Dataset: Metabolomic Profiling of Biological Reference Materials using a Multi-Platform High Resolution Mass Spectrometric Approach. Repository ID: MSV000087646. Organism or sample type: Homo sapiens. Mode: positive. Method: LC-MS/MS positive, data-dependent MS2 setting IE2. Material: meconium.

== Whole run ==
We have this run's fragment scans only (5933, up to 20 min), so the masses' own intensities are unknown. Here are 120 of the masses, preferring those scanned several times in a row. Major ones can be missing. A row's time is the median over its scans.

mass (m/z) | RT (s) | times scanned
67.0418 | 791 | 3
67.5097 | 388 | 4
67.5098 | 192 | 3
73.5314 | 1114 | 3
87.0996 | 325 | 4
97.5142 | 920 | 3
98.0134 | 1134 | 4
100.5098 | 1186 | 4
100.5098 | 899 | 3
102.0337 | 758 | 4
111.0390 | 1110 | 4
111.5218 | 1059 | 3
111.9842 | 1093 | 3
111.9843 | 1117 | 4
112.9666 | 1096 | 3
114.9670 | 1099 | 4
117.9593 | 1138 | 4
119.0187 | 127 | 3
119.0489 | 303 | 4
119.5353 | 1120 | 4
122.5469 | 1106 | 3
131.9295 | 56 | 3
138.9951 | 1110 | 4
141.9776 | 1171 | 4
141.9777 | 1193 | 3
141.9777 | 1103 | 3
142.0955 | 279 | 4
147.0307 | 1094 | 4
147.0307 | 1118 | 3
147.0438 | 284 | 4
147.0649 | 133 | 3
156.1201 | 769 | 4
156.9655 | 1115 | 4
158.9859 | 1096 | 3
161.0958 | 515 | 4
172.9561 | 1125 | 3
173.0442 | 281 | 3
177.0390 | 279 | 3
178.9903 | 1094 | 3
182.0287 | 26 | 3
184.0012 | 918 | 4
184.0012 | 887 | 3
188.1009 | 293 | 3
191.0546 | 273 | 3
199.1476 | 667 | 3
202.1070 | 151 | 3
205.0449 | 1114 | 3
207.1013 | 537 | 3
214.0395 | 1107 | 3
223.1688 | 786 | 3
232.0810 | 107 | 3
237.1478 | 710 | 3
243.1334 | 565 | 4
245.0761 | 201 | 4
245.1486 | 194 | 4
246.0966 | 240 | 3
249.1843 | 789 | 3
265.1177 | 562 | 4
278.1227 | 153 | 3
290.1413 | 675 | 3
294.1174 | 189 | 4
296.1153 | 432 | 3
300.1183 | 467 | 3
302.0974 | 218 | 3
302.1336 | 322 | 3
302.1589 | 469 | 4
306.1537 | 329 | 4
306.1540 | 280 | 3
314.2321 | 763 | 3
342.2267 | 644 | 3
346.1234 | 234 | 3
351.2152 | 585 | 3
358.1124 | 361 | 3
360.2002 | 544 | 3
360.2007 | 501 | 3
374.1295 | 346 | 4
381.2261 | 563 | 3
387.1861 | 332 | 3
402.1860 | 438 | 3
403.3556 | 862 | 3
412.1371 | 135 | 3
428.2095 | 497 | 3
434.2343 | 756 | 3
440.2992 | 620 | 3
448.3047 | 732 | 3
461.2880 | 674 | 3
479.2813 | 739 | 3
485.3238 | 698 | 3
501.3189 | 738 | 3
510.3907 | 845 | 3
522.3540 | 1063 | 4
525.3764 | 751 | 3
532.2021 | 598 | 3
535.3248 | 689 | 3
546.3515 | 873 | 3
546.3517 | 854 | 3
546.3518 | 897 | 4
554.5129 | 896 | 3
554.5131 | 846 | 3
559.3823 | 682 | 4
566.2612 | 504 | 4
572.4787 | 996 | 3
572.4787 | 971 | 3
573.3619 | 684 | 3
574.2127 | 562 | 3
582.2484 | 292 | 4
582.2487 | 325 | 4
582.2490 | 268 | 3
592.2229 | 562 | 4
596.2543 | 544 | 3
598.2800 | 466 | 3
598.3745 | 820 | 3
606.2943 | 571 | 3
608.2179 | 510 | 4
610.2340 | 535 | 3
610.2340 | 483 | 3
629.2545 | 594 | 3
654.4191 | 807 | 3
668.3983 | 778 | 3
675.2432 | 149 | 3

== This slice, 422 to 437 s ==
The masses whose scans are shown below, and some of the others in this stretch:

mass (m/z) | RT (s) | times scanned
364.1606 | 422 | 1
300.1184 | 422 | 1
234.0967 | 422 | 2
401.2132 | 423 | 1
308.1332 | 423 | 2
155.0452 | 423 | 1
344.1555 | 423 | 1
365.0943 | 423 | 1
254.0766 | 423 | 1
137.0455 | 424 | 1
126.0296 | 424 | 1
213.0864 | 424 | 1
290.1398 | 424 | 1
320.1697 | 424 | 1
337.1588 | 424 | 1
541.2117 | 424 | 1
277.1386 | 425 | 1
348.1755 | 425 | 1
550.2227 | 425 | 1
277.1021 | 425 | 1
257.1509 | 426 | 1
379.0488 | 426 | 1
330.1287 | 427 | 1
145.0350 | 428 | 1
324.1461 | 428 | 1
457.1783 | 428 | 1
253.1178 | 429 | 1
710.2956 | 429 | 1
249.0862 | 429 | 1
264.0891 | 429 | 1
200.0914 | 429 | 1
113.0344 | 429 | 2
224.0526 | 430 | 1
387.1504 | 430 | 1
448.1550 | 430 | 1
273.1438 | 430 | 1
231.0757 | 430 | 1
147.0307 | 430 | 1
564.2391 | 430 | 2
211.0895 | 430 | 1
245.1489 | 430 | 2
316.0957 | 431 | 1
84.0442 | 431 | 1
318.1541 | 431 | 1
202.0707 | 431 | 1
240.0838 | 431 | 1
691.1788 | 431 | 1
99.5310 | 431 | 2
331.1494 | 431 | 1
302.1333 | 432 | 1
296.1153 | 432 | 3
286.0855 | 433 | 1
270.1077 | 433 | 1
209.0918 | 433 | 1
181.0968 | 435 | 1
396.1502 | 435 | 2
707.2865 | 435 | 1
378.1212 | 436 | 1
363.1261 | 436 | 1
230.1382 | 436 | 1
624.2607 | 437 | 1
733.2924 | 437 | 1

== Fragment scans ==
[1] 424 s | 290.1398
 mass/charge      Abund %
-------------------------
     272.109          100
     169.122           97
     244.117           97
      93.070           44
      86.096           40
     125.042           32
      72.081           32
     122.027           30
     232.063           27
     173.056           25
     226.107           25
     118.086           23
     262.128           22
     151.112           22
Fragments with one fitting formula: 169.122 C10H17O2+, 151.112 C10H15O+, 118.086 C5H12NO2+, 93.070 C7H9+, 86.096 C5H12N+, 72.081 C4H10N+. No confident formula. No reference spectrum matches.

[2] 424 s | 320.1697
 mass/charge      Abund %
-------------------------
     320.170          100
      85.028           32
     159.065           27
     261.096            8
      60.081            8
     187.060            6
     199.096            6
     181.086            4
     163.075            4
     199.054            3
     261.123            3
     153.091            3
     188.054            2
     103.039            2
Likely formula C14H25NO7 ([M+H]+, ion C14H26NO7+). Likely class: Fatty Acyls.
Annotated peaks:
- m/z 320.170 C14H26NO7+ precursor
- m/z 261.096 C11H17O7+
- m/z 199.096 C10H15O4+
- m/z 187.060 C8H11O5+
- m/z 163.075 C10H11O2+
- m/z 159.065 C7H11O4+
- m/z 153.091 C9H13O2+
- m/z 103.039 C4H7O3+
- m/z 85.028 C4H5O2+
- m/z 60.081 C3H10N+

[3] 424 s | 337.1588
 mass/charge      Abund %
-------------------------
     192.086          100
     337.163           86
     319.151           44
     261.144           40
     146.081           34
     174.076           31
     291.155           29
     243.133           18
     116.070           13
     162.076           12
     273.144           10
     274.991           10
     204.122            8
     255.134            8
Precursor loses CH2O2 to 291.155. Fragments with one fitting formula: 174.076 C7H12NO4+, 162.076 C6H12NO4+, 146.081 C6H12NO3+, 116.070 C5H10NO2+. No confident formula. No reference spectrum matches.

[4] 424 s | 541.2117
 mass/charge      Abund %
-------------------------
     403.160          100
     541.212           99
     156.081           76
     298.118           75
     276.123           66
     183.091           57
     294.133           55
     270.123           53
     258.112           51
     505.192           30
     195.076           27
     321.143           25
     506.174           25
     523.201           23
Precursor loses H2O to 523.201, H2O + NH3 to 506.174, 2 H2O to 505.192. Fragments with one fitting formula: 156.081 C11H10N+. Tentative formulas, best first: C23H33N4O11+, score 0.09. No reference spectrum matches.

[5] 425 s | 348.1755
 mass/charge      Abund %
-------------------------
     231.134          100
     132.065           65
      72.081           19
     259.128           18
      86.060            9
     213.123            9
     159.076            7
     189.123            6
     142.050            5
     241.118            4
Likely formula C14H25N3O7 ([M+H]+, ion C14H26N3O7+).
Annotated peaks:
- m/z 259.128 C11H19N2O5+
- m/z 241.118 C11H17N2O4+
- m/z 231.134 C10H19N2O4+
- m/z 213.123 C10H17N2O3+
- m/z 189.123 C8H17N2O3+
- m/z 159.076 C6H11N2O3+
- m/z 142.050 C6H8NO3+
- m/z 132.065 C5H10NO3+
- m/z 86.060 C4H8NO+
- m/z 72.081 C4H10N+

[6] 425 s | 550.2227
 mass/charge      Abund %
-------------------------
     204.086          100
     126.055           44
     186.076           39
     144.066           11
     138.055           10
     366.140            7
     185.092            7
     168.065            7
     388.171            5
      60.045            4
The ion is C22H36N3O13+. Likely class: Organooxygen compounds.
Annotated peaks:
- m/z 388.171 C16H26N3O8+
- m/z 366.140 C14H24NO10+
- m/z 204.086 C8H14NO5+
- m/z 186.076 C8H12NO4+
- m/z 185.092 C8H13N2O3+
- m/z 168.065 C8H10NO3+
- m/z 144.066 C6H10NO3+
- m/z 138.055 C7H8NO2+
- m/z 126.055 C6H8NO2+

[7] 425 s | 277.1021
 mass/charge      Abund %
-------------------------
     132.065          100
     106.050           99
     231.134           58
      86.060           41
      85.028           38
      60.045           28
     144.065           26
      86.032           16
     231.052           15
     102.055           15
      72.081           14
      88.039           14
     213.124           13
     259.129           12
Likely formula C10H16N2O7 ([M+H]+, ion C10H17N2O7+). Likely class: Carboxylic acids and derivatives.
Annotated peaks:
- m/z 144.065 C6H10NO3+
- m/z 132.065 C5H10NO3+
- m/z 106.050 C3H8NO3+
- m/z 102.055 C4H8NO2+
- m/z 88.039 C3H6NO2+
- m/z 86.060 C4H8NO+
- m/z 85.028 C4H5O2+
- m/z 72.081 C4H10N+
- m/z 60.045 C2H6NO+
Chance of each structure for C10H16N2O7 [M+H]+:
- O=CCN(CCN(CC(=O)O)CC(=O)O)CC(=O)O, p=0.38
- CC(=O)N(CCN(CC(=O)O)CC(=O)O)CC(=O)O, p=0.04
- not listed, p=0.58

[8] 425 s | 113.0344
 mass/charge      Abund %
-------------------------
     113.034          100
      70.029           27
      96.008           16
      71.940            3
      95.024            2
[M+H]+ of Uracil (C4H4N2O2); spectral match. O=c1cc[nH]c(=O)[nH]1 Isomers are not excluded.
Annotated peaks:
- m/z 113.034 C4H5N2O2+ precursor
- m/z 96.008 C4H2NO2+
- m/z 95.024 C4H3N2O+
- m/z 70.029 C3H4NO+

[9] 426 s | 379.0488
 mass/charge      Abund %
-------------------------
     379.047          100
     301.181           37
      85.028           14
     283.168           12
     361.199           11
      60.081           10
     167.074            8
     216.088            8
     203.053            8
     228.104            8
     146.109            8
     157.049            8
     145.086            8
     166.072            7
Fragments with one fitting formula: 166.072 C6H8N5O+, 85.028 C4H5O2+, 60.081 C3H10N+. No confident formula. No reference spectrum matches.

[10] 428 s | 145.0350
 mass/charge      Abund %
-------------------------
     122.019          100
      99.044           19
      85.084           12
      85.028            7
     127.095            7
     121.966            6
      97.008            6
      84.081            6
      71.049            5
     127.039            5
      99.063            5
Fragments with one fitting formula: 99.044 C5H7O2+, 85.028 C4H5O2+, 71.049 C4H7O+. No confident formula. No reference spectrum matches.

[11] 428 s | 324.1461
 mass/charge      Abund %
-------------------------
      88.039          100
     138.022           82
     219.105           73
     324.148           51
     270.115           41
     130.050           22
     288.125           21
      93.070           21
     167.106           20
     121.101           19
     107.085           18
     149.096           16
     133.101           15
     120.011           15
The ion is C13H26NO6S+. This scan alone may not settle the call.
Annotated peaks:
- m/z 324.148 C13H26NO6S+ precursor
- m/z 288.125 C13H22NO4S+
- m/z 270.115 C13H20NO3S+
- m/z 219.105 C10H19O3S+
- m/z 167.106 C10H15O2+
- m/z 149.096 C10H13O+
- m/z 138.022 C3H8NO3S+
- m/z 133.101 C10H13+
- m/z 130.050 C5H8NO3+
- m/z 121.101 C9H13+
- m/z 120.011 C3H6NO2S+
- m/z 107.085 C8H11+
- m/z 93.070 C7H9+
- m/z 88.039 C3H6NO2+

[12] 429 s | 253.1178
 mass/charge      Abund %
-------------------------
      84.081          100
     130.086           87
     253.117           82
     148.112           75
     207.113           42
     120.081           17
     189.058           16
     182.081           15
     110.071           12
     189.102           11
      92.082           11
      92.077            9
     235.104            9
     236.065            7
Likely formula C12H16N2O4 ([M+H]+, ion C12H17N2O4+). Likely class: Carboxylic acids and derivatives.
Annotated peaks:
- m/z 253.117 C12H17N2O4+ precursor
- m/z 207.113 C11H15N2O2+
- m/z 189.102 C11H13N2O+
- m/z 182.081 C9H12NO3+
- m/z 148.112 C10H14N+
- m/z 130.086 C6H12NO2+
- m/z 120.081 C8H10N+
- m/z 84.081 C5H10N+

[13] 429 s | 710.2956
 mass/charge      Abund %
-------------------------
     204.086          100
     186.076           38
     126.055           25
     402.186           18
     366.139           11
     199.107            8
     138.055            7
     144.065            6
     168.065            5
Fragments with one fitting formula: 168.065 C8H10NO3+, 144.065 C6H10NO3+, 138.055 C7H8NO2+, 126.055 C6H8NO2+. Tentative formulas, best first: C41H44NO10+, score 0.40; C29H48N3O17+, score 0.26. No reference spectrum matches.

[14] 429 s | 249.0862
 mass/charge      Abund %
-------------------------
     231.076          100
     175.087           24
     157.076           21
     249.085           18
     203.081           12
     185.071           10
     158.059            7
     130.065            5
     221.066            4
Best ion formula, uncertain: C12H13N2O4+.
Annotated peaks:
- m/z 249.085 C12H13N2O4+ precursor
- m/z 231.076 C12H11N2O3+
- m/z 203.081 C11H11N2O2+
- m/z 185.071 C11H9N2O+
- m/z 175.087 C10H11N2O+
- m/z 158.059 C10H8NO+
- m/z 157.076 C10H9N2+
- m/z 130.065 C9H8N+

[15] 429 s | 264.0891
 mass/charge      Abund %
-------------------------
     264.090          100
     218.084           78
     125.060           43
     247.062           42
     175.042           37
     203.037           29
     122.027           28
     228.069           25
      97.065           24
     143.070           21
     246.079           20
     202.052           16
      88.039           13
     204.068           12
Likely formula C10H17NO5S ([M+H]+, ion C10H18NO5S+).
Annotated peaks:
- m/z 264.090 C10H18NO5S+ precursor
- m/z 247.062 C10H15O5S+
- m/z 246.079 C10H16NO4S+
- m/z 228.069 C10H14NO3S+
- m/z 218.084 C9H16NO3S+
- m/z 204.068 C8H14NO3S+
- m/z 203.037 C8H11O4S+
- m/z 202.052 C8H12NO3S+
- m/z 175.042 C7H11O3S+
- m/z 143.070 C7H11O3+
- m/z 125.060 C7H9O2+
- m/z 122.027 C3H8NO2S+
- m/z 97.065 C6H9O+
- m/z 88.039 C3H6NO2+

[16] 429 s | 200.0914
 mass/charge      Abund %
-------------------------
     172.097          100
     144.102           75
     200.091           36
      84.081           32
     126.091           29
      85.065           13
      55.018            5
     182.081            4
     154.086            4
The ion is C9H14NO4+.
Annotated peaks:
- m/z 200.091 C9H14NO4+ precursor
- m/z 182.081 C9H12NO3+
- m/z 172.097 C8H14NO3+
- m/z 154.086 C8H12NO2+
- m/z 144.102 C7H14NO2+
- m/z 126.091 C7H12NO+
- m/z 85.065 C5H9O+
- m/z 84.081 C5H10N+
- m/z 55.018 C3H3O+
Chance of each structure for C9H13NO4 [M+H]+:
- 1-(2-oxopropanoyl)piperidine-2-carboxylic acid, CC(=O)C(=O)N1CCCCC1C(=O)O, p=0.16
- not listed, p=0.84

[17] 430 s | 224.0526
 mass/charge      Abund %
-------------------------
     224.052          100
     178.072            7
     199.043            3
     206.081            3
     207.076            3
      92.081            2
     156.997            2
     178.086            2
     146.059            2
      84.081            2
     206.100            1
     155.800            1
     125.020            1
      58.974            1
Best ion formula, uncertain: C8H11NNaO5+. Another ion of the same compound would help confirm this.

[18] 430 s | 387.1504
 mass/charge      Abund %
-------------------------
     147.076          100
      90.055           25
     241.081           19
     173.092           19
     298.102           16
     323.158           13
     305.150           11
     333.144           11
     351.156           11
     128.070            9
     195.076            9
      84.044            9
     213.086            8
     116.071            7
Best ion formula, uncertain: C15H23N4O8+.
Annotated peaks:
- m/z 298.102 C12H16N3O6+
- m/z 241.081 C10H13N2O5+
- m/z 213.086 C9H13N2O4+
- m/z 195.076 C9H11N2O3+
- m/z 173.092 C7H13N2O3+
- m/z 147.076 C5H11N2O3+
- m/z 128.070 C6H10NO2+
- m/z 116.071 C5H10NO2+
- m/z 90.055 C3H8NO2+
- m/z 84.044 C4H6NO+
Chance of each structure:
- Glu-Glu-Gln, NC(=O)CCC(NC(=O)C(CCC(=O)O)NC(=O)C(N)CCC(=O)O)C(=O)O as [M+H-H2O]+, p=0.23
- NC(=O)CCC(NC(=O)C(CCC(=O)O)NC(=O)C1CCC(=O)N1)C(=O)O as [M+H]+ (in silico), p=0.03
- not listed, p=0.74

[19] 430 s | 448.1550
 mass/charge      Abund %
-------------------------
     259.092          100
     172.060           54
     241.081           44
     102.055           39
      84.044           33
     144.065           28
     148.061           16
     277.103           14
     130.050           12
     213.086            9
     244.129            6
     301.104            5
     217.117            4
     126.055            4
Likely formula C17H25N3O11 ([M+H]+, ion C17H26N3O11+).
Annotated peaks:
- m/z 277.103 C10H17N2O7+
- m/z 259.092 C10H15N2O6+
- m/z 244.129 C10H18N3O4+
- m/z 241.081 C10H13N2O5+
- m/z 217.117 C9H17N2O4+
- m/z 213.086 C9H13N2O4+
- m/z 172.060 C7H10NO4+
- m/z 148.061 C5H10NO4+
- m/z 144.065 C6H10NO3+
- m/z 130.050 C5H8NO3+
- m/z 126.055 C6H8NO2+
- m/z 102.055 C4H8NO2+
- m/z 84.044 C4H6NO+
Chance of each structure for C17H25N3O11 [M+H]+:
- CC(=O)NC(CCC(=O)O)C(=O)NC(CCC(=O)O)C(=O)NC(CCC(=O)O)C(=O)O (in silico), p=0.20
- not listed, p=0.80

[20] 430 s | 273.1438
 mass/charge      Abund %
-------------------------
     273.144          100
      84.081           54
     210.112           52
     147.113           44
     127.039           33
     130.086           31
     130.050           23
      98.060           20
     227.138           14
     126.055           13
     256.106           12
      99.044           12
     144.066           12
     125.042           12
Likely formula C12H20N2O5 ([M+H]+, ion C12H21N2O5+). Likely class: Carboxylic acids and derivatives.
Annotated peaks:
- m/z 273.144 C12H21N2O5+ precursor
- m/z 227.138 C11H19N2O3+
- m/z 210.112 C11H16NO3+
- m/z 147.113 C6H15N2O2+
- m/z 144.066 C6H10NO3+
- m/z 130.086 C6H12NO2+
- m/z 130.050 C5H8NO3+
- m/z 127.039 C6H7O3+
- m/z 126.055 C6H8NO2+
- m/z 99.044 C5H7O2+
- m/z 98.060 C5H8NO+
- m/z 84.081 C5H10N+
Chance of each structure for C12H20N2O5 [M+H]+:
- NC(CCCCNC(=O)CC=CCC(=O)O)C(=O)O (in silico), p=0.11
- CC(=CC(=O)NCCCCC(N)C(=O)O)CC(=O)O (in silico), p=0.06
- not listed, p=0.83

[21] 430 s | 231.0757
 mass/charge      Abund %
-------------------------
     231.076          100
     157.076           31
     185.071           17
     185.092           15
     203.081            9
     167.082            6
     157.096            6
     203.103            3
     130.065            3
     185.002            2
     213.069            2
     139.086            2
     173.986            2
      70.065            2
The ion is C12H11N2O3+.
Annotated peaks:
- m/z 231.076 C12H11N2O3+ precursor
- m/z 203.081 C11H11N2O2+
- m/z 185.071 C11H9N2O+
- m/z 157.076 C10H9N2+
- m/z 130.065 C9H8N+

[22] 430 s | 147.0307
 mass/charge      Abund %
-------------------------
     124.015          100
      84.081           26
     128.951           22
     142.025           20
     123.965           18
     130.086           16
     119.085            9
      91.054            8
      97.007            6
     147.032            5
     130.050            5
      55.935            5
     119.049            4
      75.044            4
No confident formula. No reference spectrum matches.

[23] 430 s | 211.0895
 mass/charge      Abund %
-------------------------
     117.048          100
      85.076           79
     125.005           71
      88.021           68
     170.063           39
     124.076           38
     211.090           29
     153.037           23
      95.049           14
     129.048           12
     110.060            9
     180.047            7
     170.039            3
The ion is C10H15N2OS+.
Annotated peaks:
- m/z 211.090 C10H15N2OS+ precursor
- m/z 180.047 C9H10NOS+
- m/z 170.063 C8H12NOS+
- m/z 153.037 C8H9OS+
- m/z 129.048 C5H9N2S+
- m/z 125.005 C6H5OS+
- m/z 124.076 C7H10NO+
- m/z 117.048 C4H9N2S+
- m/z 110.060 C6H8NO+
- m/z 95.049 C6H7O+
- m/z 88.021 C3H6NS+
- m/z 85.076 C4H9N2+

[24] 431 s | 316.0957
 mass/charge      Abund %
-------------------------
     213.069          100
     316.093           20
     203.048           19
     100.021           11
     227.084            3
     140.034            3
Likely formula C12H17N3O5S ([M+H]+, ion C12H18N3O5S+).
Annotated peaks:
- m/z 316.093 C12H18N3O5S+ precursor
- m/z 213.069 C9H13N2O2S+
- m/z 203.048 C7H11N2O3S+
- m/z 100.021 C4H6NS+

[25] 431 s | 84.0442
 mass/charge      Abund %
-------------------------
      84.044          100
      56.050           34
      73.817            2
Likely formula C4H5NO ([M+H]+, ion C4H6NO+). This scan alone may not settle the call.
Annotated peaks:
- m/z 84.044 C4H6NO+ precursor
- m/z 56.050 C3H6N+
Chance of each structure for C4H5NO [M+H]+:
- 3-methylideneazetidin-2-one, C=C1CNC1=O, p=0.07
- allyl isocyanate, C=CCN=C=O, p=0.04
- 3-ethenylaziridin-2-one, C=CC1NC1=O, p=0.03
- not listed, p=0.86

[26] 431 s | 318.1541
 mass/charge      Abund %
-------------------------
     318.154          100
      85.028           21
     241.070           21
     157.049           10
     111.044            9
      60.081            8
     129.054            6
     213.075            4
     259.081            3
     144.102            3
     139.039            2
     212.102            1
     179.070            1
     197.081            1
Tentatively the lipid CAR 7:2;O3 (C14H23NO7, [M+H]+).
Annotated peaks:
- m/z 318.154 C14H24NO7+ precursor
- m/z 259.081 C11H15O7+
- m/z 241.070 C11H13O6+
- m/z 213.075 C10H13O5+
- m/z 197.081 C10H13O4+
- m/z 157.049 C7H9O4+
- m/z 144.102 C7H14NO2+
- m/z 139.039 C7H7O3+
- m/z 129.054 C6H9O3+
- m/z 111.044 C6H7O2+
- m/z 85.028 C4H5O2+
- m/z 60.081 C3H10N+

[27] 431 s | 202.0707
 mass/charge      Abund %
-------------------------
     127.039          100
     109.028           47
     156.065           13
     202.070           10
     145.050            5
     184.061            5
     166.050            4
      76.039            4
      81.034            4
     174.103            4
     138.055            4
The ion is C8H12NO5+.
Annotated peaks:
- m/z 202.070 C8H12NO5+ precursor
- m/z 184.061 C8H10NO4+
- m/z 166.050 C8H8NO3+
- m/z 156.065 C7H10NO3+
- m/z 145.050 C6H9O4+
- m/z 127.039 C6H7O3+
- m/z 109.028 C6H5O2+
- m/z 81.034 C5H5O+
- m/z 76.039 C2H6NO2+

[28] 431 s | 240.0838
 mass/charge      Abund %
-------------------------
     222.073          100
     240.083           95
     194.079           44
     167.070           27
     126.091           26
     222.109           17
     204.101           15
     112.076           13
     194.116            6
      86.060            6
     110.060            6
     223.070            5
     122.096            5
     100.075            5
Likely formula C9H15NO5 ([M+Na]+, ion C9H15NNaO5+). Likely class: Carboxylic acids and derivatives.
Annotated peaks:
- m/z 240.083 C9H15NNaO5+ precursor
- m/z 222.073 C9H13NNaO4+
- m/z 194.079 C8H13NNaO3+
- m/z 167.070 C9H11O3+
- m/z 126.091 C7H12NO+
- m/z 122.096 C8H12N+
- m/z 112.076 C6H10NO+
- m/z 110.060 C6H8NO+
- m/z 100.075 C5H10NO+
- m/z 86.060 C4H8NO+

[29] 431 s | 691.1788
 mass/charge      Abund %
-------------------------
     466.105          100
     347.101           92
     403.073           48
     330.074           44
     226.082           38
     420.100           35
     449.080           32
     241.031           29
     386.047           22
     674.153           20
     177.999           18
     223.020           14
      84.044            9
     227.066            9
Precursor loses NH3 to 674.153. Fragments with one fitting formula: 84.044 C4H6NO+. Tentative formulas, best first: C23H39N4O16S2+, score 0.14. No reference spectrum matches.

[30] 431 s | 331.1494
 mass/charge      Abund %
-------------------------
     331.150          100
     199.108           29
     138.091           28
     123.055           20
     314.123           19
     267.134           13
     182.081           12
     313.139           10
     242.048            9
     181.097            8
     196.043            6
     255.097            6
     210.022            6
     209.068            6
Likely formula C14H22N2O7 ([M+H]+, ion C14H23N2O7+).
Annotated peaks:
- m/z 331.150 C14H23N2O7+ precursor
- m/z 314.123 C14H20NO7+
- m/z 313.139 C14H21N2O6+
- m/z 267.134 C13H19N2O4+
- m/z 255.097 C11H15N2O5+
- m/z 209.068 C10H11NO4+•
- m/z 199.108 C9H15N2O3+
- m/z 182.081 C9H12NO3+
- m/z 181.097 C9H13N2O2+
- m/z 138.091 C8H12NO+
- m/z 123.055 C6H7N2O+

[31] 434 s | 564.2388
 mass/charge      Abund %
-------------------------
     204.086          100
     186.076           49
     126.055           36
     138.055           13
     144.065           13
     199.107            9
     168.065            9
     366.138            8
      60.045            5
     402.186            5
Likely formula C23H37N3O13 ([M+H]+, ion C23H38N3O13+). Likely class: Organooxygen compounds.
Annotated peaks:
- m/z 402.186 C17H28N3O8+
- m/z 366.138 C14H24NO10+
- m/z 204.086 C8H14NO5+
- m/z 199.107 C9H15N2O3+
- m/z 186.076 C8H12NO4+
- m/z 168.065 C8H10NO3+
- m/z 144.065 C6H10NO3+
- m/z 138.055 C7H8NO2+
- m/z 126.055 C6H8NO2+
- m/z 60.045 C2H6NO+

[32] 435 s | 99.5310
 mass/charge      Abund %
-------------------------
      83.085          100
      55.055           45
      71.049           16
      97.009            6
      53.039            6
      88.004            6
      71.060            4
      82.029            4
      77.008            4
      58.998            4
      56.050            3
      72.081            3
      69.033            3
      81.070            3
No confident formula. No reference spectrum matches.

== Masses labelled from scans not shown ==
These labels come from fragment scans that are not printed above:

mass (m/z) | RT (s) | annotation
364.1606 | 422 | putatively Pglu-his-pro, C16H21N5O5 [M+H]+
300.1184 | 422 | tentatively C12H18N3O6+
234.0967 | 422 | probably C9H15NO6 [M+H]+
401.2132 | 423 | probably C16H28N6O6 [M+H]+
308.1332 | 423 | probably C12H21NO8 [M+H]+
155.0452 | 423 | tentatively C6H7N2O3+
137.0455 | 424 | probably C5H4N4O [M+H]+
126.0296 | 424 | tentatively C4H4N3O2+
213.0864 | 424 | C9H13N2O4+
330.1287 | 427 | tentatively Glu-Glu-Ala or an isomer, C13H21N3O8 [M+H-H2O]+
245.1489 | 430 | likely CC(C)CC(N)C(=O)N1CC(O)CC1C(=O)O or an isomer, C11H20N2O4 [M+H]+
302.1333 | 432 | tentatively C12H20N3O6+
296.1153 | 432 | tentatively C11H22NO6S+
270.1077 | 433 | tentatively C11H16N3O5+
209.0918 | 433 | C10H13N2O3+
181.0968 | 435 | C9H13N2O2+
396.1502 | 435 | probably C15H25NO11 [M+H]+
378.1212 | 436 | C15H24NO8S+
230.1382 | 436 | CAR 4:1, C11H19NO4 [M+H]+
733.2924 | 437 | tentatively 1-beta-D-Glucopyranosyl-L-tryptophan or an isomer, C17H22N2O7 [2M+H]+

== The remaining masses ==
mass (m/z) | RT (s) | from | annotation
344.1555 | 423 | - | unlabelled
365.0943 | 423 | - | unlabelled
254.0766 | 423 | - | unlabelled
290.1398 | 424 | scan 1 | unlabelled
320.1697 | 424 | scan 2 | probably C14H25NO7 [M+H]+
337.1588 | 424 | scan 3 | unlabelled
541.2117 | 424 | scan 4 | unlabelled
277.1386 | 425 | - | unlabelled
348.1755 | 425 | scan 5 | probably C14H25N3O7 [M+H]+
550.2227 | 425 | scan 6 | C22H36N3O13+
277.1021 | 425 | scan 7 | probably C10H16N2O7 [M+H]+
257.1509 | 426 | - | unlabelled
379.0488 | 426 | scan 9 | unlabelled
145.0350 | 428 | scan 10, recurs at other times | unlabelled (perhaps background, or a peak's tail)
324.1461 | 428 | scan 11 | probably C13H26NO6S+
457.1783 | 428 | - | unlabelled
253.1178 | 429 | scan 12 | probably C12H16N2O4 [M+H]+
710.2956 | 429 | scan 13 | unlabelled
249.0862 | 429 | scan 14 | tentatively C12H13N2O4+
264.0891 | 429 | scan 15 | probably C10H17NO5S [M+H]+
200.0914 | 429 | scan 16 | C9H14NO4+
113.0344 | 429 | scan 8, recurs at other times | putatively Uracil, C4H4N2O2 [M+H]+ (perhaps background, or a peak's tail)
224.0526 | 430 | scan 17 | tentatively C8H11NNaO5+
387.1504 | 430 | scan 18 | tentatively C15H23N4O8+
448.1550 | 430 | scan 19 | probably C17H25N3O11 [M+H]+
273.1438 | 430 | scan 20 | probably C12H20N2O5 [M+H]+
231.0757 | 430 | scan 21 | C12H11N2O3+
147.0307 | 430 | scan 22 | unlabelled
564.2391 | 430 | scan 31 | probably C23H37N3O13 [M+H]+
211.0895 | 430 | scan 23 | C10H15N2OS+
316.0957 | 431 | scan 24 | probably C12H17N3O5S [M+H]+
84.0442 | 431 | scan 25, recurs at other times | probably C4H5NO [M+H]+ (perhaps background, or a peak's tail)
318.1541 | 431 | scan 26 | tentatively CAR 7:2;O3, C14H23NO7 [M+H]+
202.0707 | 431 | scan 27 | C8H12NO5+
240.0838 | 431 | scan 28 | probably C9H15NO5 [M+Na]+
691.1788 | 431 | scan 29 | unlabelled
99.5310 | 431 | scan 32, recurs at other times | unlabelled (perhaps background, or a peak's tail)
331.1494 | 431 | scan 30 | probably C14H22N2O7 [M+H]+
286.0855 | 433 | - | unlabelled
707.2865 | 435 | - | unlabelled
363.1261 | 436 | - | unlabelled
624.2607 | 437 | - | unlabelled